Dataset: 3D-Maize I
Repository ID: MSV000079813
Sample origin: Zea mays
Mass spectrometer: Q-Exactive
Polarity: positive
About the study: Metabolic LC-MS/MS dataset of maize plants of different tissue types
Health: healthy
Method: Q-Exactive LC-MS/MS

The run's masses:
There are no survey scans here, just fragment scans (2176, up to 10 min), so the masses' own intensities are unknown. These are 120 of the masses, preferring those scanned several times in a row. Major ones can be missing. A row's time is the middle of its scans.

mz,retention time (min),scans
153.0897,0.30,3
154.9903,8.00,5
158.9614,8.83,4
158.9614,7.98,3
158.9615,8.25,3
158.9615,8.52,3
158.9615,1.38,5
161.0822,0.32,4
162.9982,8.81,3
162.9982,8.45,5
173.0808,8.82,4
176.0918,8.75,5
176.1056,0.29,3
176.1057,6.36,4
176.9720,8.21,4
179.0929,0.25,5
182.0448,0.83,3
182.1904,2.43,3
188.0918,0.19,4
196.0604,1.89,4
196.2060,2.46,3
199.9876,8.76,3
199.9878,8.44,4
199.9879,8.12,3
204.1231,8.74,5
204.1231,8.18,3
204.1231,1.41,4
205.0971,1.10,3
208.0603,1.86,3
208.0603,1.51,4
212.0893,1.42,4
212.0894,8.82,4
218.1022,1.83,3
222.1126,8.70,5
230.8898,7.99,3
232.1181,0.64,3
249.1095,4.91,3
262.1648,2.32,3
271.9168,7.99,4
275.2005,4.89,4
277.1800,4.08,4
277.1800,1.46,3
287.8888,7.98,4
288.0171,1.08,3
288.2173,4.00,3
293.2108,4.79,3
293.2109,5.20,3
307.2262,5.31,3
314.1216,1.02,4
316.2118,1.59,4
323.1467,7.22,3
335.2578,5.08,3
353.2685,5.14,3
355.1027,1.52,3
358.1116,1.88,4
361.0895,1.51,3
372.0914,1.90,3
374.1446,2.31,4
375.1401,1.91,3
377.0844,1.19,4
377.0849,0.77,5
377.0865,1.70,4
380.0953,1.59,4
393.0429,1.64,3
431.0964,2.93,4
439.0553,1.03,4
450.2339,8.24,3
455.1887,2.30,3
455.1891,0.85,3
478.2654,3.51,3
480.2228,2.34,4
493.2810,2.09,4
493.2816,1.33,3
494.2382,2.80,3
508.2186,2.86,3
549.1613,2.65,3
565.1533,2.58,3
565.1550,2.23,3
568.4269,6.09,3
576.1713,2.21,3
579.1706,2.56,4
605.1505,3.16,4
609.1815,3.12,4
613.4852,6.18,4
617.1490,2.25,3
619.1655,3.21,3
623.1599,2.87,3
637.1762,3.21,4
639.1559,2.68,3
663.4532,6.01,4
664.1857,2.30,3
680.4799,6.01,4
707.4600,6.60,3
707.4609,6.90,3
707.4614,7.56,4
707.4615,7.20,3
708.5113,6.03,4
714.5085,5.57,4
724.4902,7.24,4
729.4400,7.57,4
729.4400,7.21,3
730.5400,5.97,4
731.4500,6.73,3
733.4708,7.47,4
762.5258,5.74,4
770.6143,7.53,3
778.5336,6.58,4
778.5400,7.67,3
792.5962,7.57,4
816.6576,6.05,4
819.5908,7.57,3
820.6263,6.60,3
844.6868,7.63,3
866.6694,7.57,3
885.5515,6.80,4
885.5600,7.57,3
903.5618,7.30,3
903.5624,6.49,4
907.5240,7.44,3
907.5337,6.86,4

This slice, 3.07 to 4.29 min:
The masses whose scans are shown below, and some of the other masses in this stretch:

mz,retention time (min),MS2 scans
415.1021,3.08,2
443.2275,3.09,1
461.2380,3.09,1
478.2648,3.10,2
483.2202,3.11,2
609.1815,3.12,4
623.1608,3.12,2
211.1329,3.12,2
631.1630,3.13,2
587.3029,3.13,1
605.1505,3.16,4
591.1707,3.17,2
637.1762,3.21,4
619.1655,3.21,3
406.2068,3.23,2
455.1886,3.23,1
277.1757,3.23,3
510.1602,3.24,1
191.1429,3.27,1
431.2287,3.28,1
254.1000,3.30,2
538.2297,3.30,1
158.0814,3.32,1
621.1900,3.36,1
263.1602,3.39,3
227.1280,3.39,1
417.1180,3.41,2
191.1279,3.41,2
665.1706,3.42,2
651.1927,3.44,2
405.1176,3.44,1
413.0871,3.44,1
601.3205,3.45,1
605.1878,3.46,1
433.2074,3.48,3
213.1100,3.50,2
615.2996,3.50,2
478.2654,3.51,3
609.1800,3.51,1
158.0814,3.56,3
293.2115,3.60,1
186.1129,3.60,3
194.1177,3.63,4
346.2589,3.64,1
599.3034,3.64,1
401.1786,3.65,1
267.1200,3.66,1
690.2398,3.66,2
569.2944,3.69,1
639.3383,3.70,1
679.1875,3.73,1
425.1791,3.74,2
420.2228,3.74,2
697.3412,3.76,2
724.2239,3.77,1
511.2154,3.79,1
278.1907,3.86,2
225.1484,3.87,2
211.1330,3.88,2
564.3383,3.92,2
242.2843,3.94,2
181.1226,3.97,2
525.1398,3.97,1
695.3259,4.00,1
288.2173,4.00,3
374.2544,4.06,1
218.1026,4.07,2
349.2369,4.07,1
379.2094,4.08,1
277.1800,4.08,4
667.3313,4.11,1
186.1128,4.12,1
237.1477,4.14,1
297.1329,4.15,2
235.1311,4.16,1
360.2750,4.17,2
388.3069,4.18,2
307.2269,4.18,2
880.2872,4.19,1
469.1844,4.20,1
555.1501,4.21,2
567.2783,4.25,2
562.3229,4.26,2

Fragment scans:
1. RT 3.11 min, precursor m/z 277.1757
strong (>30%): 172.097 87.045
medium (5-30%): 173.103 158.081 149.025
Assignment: Best ion formula, uncertain: C12H25N2O5+.
Fragment ions:
- 172.097 C8H14NO3+
- 158.081 C7H12NO3+
- 87.045 C4H7O2+

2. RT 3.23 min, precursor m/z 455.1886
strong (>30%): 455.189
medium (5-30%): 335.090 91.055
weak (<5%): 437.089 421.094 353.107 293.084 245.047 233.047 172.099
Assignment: Tentatively 1,4,7,14,17,20-hexaoxacyclohexacosane-8,13,21,26-tetrone, O=C1CCCCC(=O)OCCOCCOC(=O)CCCCC(=O)OCCOCCO1 (C20H32O10, [M+Na]+). Class: Carboxylic acids and derivatives. This ion alone may not settle the call.
Fragment ions:
- 455.189 C20H32NaO10+ precursor
- 293.084 C9H18NaO9+
- 91.055 C7H7+

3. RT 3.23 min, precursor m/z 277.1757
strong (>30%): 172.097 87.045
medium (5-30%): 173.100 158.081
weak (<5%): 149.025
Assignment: Best ion formula, uncertain: C12H25N2O5+.
Fragment ions:
- 172.097 C8H14NO3+
- 158.081 C7H12NO3+
- 87.045 C4H7O2+

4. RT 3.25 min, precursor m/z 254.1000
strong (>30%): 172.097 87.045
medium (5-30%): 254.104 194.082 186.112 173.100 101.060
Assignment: Tentatively 2-[acetyl(2-acetyloxyethyl)amino]ethyl acetate, CC(=O)OCCN(CCOC(C)=O)C(C)=O (C10H17NO5, [M+Na]+). Class: Carboxylic acids and derivatives.
Fragment ions:
- 194.082 C10H12NO3+
- 186.112 C9H16NO3+ (CHNaO2 lost)
- 172.097 C8H14NO3+ (C2H3NaO2 lost)
- 101.060 C5H9O2+
- 87.045 C4H7O2+
Chance of each structure for C10H17NO5 [M+Na]+:
- 2-[acetyl(2-acetyloxyethyl)amino]ethyl acetate, CC(=O)OCCN(CCOC(C)=O)C(C)=O: 0.65
- something else: 0.35

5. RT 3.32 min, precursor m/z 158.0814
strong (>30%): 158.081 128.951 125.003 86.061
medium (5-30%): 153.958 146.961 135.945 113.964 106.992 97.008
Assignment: Ion formula C7H12NO3+; adduct and structure open. This ion alone may not settle the call. Some main peaks are unassigned, so the spectrum may be mixed.

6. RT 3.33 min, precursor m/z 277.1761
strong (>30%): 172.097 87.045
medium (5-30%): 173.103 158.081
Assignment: Best ion formula, uncertain: C12H25N2O5+.
Fragment ions:
- 172.097 C8H14NO3+
- 158.081 C7H12NO3+
- 87.045 C4H7O2+

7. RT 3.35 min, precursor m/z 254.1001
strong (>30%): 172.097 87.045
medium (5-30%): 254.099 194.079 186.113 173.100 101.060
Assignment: Tentatively 2-[acetyl(2-acetyloxyethyl)amino]ethyl acetate, CC(=O)OCCN(CCOC(C)=O)C(C)=O (C10H17NO5, [M+Na]+). Class: Carboxylic acids and derivatives.
Fragment ions:
- 254.099 C10H17NNaO5+ precursor
- 194.079 C8H13NNaO3+ (C2H4O2 lost)
- 186.113 C9H16NO3+ (CHNaO2 lost)
- 172.097 C8H14NO3+ (C2H3NaO2 lost)
- 101.060 C5H9O2+
- 87.045 C4H7O2+
Chance of each structure for C10H17NO5 [M+Na]+:
- 2-[acetyl(2-acetyloxyethyl)amino]ethyl acetate, CC(=O)OCCN(CCOC(C)=O)C(C)=O: 0.65
- something else: 0.35

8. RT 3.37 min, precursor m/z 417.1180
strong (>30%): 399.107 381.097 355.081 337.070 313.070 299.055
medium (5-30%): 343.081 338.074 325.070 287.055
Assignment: Tentatively CC1OC(c2c(O)cc(O)c3c(=O)cc(-c4ccc(O)c(O)c4)oc23)CC(O)C1O or a related isomer (C21H20O9, [M+H]+). Class: Flavonoids.
Fragment ions:
- 399.107 C21H19O8+ (H2O lost)
- 381.097 C21H17O7+ (2 H2O lost)
- 355.081 C19H15O7+ (C2H6O2 lost)
- 343.081 C18H15O7+ (C3H6O2 lost)
- 337.070 C19H13O6+
- 325.070 C18H13O6+ (C3H8O3 lost)
- 313.070 C17H13O6+
- 299.055 C16H11O6+
- 287.055 C15H11O6+
Chance of each structure for C21H20O9 [M+H]+:
- CC1OC(c2c(O)cc(O)c3c(=O)cc(-c4ccc(O)c(O)c4)oc23)CC(O)C1O: 0.13
- CC1OC(c2c(O)cc3oc(-c4ccc(O)c(O)c4)cc(=O)c3c2O)CC(O)C1O: 0.04
- something else: 0.83

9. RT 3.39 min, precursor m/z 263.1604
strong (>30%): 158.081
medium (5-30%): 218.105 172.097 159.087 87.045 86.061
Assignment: Best ion formula, uncertain: C11H23N2O5+.
Fragment ions:
- 172.097 C8H14NO3+ (C3H9NO2 lost)
- 158.081 C7H12NO3+
- 87.045 C4H7O2+
Chance of each structure:
- NCCOCCOCCNC(=O)CCCC(=O)O as [M+H]+: 0.06
- 2-(butanoylamino)-5-ethoxy-5-oxopentanoic acid, CCCC(=O)NC(CCC(=O)OCC)C(=O)O as [M+NH4]+: 0.06
- something else: 0.88

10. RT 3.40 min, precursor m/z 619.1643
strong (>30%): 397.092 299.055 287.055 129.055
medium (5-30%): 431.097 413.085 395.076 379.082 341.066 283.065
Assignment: Best ion formula, uncertain: C29H31O15+. This ion alone may not settle the call.
Fragment ions:
- 431.097 C21H19O10+
- 397.092 C21H17O8+
- 395.076 C21H15O8+
- 379.082 C21H15O7+
- 341.066 C18H13O7+
- 299.055 C16H11O6+
- 287.055 C15H11O6+
- 129.055 C6H9O3+

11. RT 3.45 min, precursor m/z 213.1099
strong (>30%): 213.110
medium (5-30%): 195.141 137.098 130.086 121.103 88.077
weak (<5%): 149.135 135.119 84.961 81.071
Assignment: Ion formula C9H18NaO4+; adduct and structure open. This ion alone may not settle the call.

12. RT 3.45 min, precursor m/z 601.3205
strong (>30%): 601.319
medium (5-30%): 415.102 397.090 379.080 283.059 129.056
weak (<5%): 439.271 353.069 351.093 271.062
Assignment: No formula scored well. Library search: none.

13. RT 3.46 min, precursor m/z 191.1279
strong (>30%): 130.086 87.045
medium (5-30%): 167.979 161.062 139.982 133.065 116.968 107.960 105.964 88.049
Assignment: C9H19O4+; most likely C9H18O4 as [M+H]+. No structure assigned. Some main peaks are unassigned, so the spectrum may be mixed.

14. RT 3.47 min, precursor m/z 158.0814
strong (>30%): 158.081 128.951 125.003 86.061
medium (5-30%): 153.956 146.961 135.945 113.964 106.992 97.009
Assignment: Ion formula C7H12NO3+; adduct and structure open. This ion alone may not settle the call. Some main peaks are unassigned, so the spectrum may be mixed.

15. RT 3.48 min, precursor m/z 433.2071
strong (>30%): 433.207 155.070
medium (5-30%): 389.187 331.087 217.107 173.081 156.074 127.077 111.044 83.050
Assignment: Tentatively 1,4,7,14,17,20-hexaoxacyclohexacosane-8,13,21,26-tetrone, O=C1CCCCC(=O)OCCOCCOC(=O)CCCCC(=O)OCCOCCO1 (C20H32O10, [M+H]+). Class: Carboxylic acids and derivatives.
Fragment ions:
- 433.207 C20H33O10+ precursor
- 217.107 C10H17O5+
- 173.081 C8H13O4+
- 155.070 C8H11O3+
- 111.044 C6H7O2+
- 83.050 C5H7O+
Chance of each structure for C20H32O10 [M+H]+:
- 1,4,7,14,17,20-hexaoxacyclohexacosane-8,13,21,26-tetrone, O=C1CCCCC(=O)OCCOCCOC(=O)CCCCC(=O)OCCOCCO1: 0.66
- something else: 0.34

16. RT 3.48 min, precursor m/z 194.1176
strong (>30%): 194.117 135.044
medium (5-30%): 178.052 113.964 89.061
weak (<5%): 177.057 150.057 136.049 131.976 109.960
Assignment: Ion formula C11H16NO2+; adduct and structure open. A better scan would help confirm this.
Fragment ions:
- 194.117 C11H16NO2+ precursor
- 135.044 C8H7O2+ (C3H9N lost)

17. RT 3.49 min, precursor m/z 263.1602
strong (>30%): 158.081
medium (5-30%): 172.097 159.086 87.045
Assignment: Best ion formula, uncertain: C11H23N2O5+.
Fragment ions:
- 172.097 C8H14NO3+ (C3H9NO2 lost)
- 158.081 C7H12NO3+
- 87.045 C4H7O2+
Chance of each structure:
- NCCOCCOCCNC(=O)CCCC(=O)O as [M+H]+: 0.06
- 2-(butanoylamino)-5-ethoxy-5-oxopentanoic acid, CCCC(=O)NC(CCC(=O)OCC)C(=O)O as [M+NH4]+: 0.06
- something else: 0.88

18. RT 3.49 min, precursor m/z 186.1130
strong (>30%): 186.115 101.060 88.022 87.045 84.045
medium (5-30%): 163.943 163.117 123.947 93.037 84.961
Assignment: Best ion formula, uncertain: C9H16NO3+.
Fragment ions:
- 101.060 C5H9O2+ (C4H7NO lost)
- 87.045 C4H7O2+ (C5H9NO lost)
- 84.045 C4H6NO+

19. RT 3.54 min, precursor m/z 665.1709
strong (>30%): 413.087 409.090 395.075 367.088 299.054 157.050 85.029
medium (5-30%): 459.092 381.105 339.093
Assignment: C30H33O17+; most likely C30H32O17 as [M+H]+. No structure assigned.
Fragment ions:
- 459.092 C22H19O11+
- 413.087 C21H17O9+
- 381.105 C14H21O12+
- 367.088 C13H19O12+
- 339.093 C12H19O11+
- 157.050 C7H9O4+
- 85.029 C4H5O2+

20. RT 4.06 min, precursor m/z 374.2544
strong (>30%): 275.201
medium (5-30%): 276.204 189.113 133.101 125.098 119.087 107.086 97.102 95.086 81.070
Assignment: Small ions: 133.101 C10H13+, 107.086 C8H11+, 97.102 C7H13+, 95.086 C7H11+, 81.070 C6H9+. Tentative formulas, best first: C19H36NO6+, score 0.39. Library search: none.

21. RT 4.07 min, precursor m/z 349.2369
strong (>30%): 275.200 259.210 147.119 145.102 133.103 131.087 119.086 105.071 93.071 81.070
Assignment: Ion formula C21H33O4+; adduct and structure open. A better scan would help confirm this.

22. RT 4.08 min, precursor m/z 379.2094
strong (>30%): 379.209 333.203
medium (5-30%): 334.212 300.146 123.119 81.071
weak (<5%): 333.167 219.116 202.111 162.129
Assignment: Best ion formula, uncertain: C19H32NaO6+.

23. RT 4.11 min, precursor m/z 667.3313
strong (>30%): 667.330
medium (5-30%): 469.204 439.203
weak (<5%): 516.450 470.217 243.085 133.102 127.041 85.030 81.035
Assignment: Best ion formula, uncertain: C32H52NaO13+. This ion alone may not settle the call.

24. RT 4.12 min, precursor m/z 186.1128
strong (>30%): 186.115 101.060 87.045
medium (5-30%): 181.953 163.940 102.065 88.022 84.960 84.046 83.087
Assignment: Best ion formula, uncertain: C9H16NO3+.
Fragment ions:
- 101.060 C5H9O2+ (C4H7NO lost)
- 87.045 C4H7O2+ (C5H9NO lost)

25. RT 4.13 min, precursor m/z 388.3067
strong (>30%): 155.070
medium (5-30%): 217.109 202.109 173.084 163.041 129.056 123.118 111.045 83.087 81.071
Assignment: Best ion formula, uncertain: C21H42NO5+. A better scan would help confirm this.
Fragment ions:
- 155.070 C8H11O3+
- 123.118 C9H15+
- 111.045 C6H7O2+
- 83.087 C6H11+
- 81.071 C6H9+

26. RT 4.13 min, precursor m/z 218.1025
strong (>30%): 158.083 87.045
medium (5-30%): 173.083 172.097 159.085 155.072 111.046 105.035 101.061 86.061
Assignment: Best ion formula, uncertain: C9H16NO5+. The call may need more than this one scan. Some main peaks are unassigned, so the spectrum may be mixed.

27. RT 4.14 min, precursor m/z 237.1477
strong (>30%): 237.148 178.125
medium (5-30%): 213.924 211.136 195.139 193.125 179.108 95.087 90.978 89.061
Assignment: Ion formula C14H21O3+; adduct and structure open. A better scan would help confirm this.

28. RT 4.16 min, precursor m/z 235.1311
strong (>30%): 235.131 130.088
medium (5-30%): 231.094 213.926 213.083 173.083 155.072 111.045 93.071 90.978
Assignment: Ion formula C12H20NaO3+; adduct and structure open. This ion alone may not settle the call.

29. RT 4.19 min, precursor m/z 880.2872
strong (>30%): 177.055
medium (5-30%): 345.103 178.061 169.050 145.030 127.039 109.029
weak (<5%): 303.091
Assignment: Tentatively COc1cc(C=CC(=O)OCC2OC(COC(C)=O)(OC3OC(COC(C)=O)C(O)C(OC(C)=O)C3OC(C)=O)C(OC(=O)C=Cc3ccc(O)c(OC)c3)C2O)ccc1O or a related isomer (C40H46O21, [M+NH4]+). Class: Carboxylic acids and derivatives.
Fragment ions:
- 345.103 C11H21O12+
- 177.055 C10H9O3+
- 169.050 C8H9O4+
- 127.039 C6H7O3+
- 109.029 C6H5O2+

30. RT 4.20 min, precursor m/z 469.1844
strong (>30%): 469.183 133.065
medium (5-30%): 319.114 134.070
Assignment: Best ion formula, uncertain: C24H30NaO8+.
Fragment ions:
- 469.183 C24H30NaO8+ precursor
- 133.065 C9H9O+

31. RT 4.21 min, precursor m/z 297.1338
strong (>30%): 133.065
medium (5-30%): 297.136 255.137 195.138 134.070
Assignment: C15H21O6+; most likely C15H20O6 as [M+H]+. No structure assigned.
Fragment ions:
- 297.136 C15H21O6+ precursor
- 195.138 C12H19O2+
- 133.065 C9H9O+

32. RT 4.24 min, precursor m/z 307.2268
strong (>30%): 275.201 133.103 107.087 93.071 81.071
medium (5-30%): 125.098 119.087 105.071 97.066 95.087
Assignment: Best ion formula, uncertain: C19H31O3+. A better scan would help confirm this.

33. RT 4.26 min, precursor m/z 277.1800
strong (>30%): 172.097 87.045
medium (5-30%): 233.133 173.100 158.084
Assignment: Best ion formula, uncertain: C17H25O3+. A better scan would help confirm this. Some main peaks are unassigned, so the spectrum may be mixed.

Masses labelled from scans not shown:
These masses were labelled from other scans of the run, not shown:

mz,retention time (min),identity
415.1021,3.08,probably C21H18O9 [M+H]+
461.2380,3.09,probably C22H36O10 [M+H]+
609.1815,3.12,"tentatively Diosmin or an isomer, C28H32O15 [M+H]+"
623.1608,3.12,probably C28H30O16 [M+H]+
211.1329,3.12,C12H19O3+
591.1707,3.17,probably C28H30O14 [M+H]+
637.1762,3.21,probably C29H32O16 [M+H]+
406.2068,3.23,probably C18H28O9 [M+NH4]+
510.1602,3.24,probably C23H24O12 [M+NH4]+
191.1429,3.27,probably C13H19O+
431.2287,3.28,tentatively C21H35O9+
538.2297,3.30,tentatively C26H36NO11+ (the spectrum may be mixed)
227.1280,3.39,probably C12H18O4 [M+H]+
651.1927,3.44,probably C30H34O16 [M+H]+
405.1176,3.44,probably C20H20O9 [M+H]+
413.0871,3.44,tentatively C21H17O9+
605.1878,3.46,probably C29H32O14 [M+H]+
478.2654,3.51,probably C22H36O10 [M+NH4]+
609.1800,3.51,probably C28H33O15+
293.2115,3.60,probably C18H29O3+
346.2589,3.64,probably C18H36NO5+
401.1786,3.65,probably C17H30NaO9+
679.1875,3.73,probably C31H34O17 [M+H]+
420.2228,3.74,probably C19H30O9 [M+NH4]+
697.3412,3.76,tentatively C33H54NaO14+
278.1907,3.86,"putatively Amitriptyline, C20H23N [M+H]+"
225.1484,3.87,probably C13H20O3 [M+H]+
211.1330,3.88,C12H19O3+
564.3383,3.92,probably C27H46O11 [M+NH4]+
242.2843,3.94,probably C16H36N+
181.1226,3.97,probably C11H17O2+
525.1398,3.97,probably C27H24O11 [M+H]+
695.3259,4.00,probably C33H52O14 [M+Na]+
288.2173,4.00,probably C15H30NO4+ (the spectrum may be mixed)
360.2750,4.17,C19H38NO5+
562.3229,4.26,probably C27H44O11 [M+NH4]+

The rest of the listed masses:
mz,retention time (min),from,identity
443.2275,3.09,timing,probably [M+H-H2O]+ of the molecule that gives 461.2380 (C22H36O10)
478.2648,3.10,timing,probably [M+NH4]+ of the molecule that gives 461.2380 (C22H36O10)
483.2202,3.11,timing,probably [M+Na]+ of the molecule that gives 461.2380 (C22H36O10)
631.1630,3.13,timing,probably [M+Na]+ of the molecule that gives 609.1815 (tentatively Diosmin or an isomer)
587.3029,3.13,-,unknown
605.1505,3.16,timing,probably [M+H-H2O]+ of the molecule that gives 623.1608 (C28H30O16)
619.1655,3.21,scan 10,tentatively C29H31O15+
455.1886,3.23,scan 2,"tentatively 1,4,7,14,17,20-hexaoxacyclohexacosane-8,13,21,26-tetrone, C20H32O10 [M+Na]+, usually a lab contaminant"
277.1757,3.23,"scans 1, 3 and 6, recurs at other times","tentatively C12H25N2O5+ (perhaps background, or a peak's tail)"
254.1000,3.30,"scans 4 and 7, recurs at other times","tentatively 2-[acetyl(2-acetyloxyethyl)amino]ethyl acetate, C10H17NO5 [M+Na]+, usually a lab contaminant (perhaps background, or a peak's tail)"
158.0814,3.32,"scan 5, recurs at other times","probably C7H12NO3+ (the spectrum may be mixed) (perhaps background, or a peak's tail)"
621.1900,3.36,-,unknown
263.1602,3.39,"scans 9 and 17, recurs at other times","tentatively C11H23N2O5+ (perhaps background, or a peak's tail)"
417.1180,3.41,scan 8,"tentatively CC1OC(c2c(O)cc(O)c3c(=O)cc(-c4ccc(O)c(O)c4)oc23)CC(O)C1O or an isomer, C21H20O9 [M+H]+"
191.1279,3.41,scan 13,probably C9H18O4 [M+H]+ (the spectrum may be mixed)
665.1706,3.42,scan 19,probably C30H32O17 [M+H]+
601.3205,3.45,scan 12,unknown
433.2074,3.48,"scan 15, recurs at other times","tentatively 1,4,7,14,17,20-hexaoxacyclohexacosane-8,13,21,26-tetrone, C20H32O10 [M+H]+, usually a lab contaminant (perhaps background, or a peak's tail)"
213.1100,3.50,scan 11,probably C9H18NaO4+
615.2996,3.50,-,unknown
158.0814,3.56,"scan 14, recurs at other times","probably C7H12NO3+ (the spectrum may be mixed) (perhaps background, or a peak's tail)"
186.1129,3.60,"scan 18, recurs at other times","tentatively C9H16NO3+ (perhaps background, or a peak's tail)"
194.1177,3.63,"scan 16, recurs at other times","probably C11H16NO2+ (perhaps background, or a peak's tail)"
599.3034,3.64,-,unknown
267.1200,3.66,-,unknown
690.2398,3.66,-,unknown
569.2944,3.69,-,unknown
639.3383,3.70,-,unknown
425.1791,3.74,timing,probably [M+Na]+ of the molecule that gives 420.2228 (C19H30O9)
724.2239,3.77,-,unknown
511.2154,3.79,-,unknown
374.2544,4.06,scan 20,unknown
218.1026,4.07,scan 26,tentatively C9H16NO5+ (the spectrum may be mixed)
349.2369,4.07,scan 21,probably C21H33O4+
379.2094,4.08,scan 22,tentatively C19H32NaO6+
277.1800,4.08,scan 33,tentatively C17H25O3+ (the spectrum may be mixed)
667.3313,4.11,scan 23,tentatively C32H52NaO13+
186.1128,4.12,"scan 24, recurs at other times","tentatively C9H16NO3+ (perhaps background, or a peak's tail)"
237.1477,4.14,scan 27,probably C14H21O3+
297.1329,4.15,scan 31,probably C15H20O6 [M+H]+
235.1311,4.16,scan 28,probably C12H20NaO3+
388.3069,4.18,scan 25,tentatively C21H42NO5+
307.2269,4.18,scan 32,tentatively C19H31O3+
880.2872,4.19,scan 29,"tentatively COc1cc(C=CC(=O)OCC2OC(COC(C)=O)(OC3OC(COC(C)=O)C(O)C(OC(C)=O)C3OC(C)=O)C(OC(=O)C=Cc3ccc(O)c(OC)c3)C2O)ccc1O or an isomer, C40H46O21 [M+NH4]+"
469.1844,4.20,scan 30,tentatively C24H30NaO8+
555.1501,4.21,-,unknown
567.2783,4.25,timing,probably [M+Na]+ of the molecule that gives 562.3229 (C27H44O11)

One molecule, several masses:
- At 3.09 min, 4 masses probably come from one molecule, C22H36O10: 461.2380 [M+H]+, 483.2202 [M+Na]+, 478.2648 [M+NH4]+ and 443.2275 [M+H-H2O]+.
- At 3.12 min, 2 masses probably come from one molecule, tentatively Diosmin or an isomer (C28H32O15): 609.1815 [M+H]+ and 631.1630 [M+Na]+.
- At 3.12 min, 2 masses probably come from one molecule, C28H30O16: 623.1608 [M+H]+ and 605.1505 [M+H-H2O]+.
- At 3.74 min, 2 masses probably come from one molecule, C19H30O9: 420.2228 [M+NH4]+ and 425.1791 [M+Na]+.
- At 4.26 min, 2 masses probably come from one molecule, C27H44O11: 562.3229 [M+NH4]+ and 567.2783 [M+Na]+.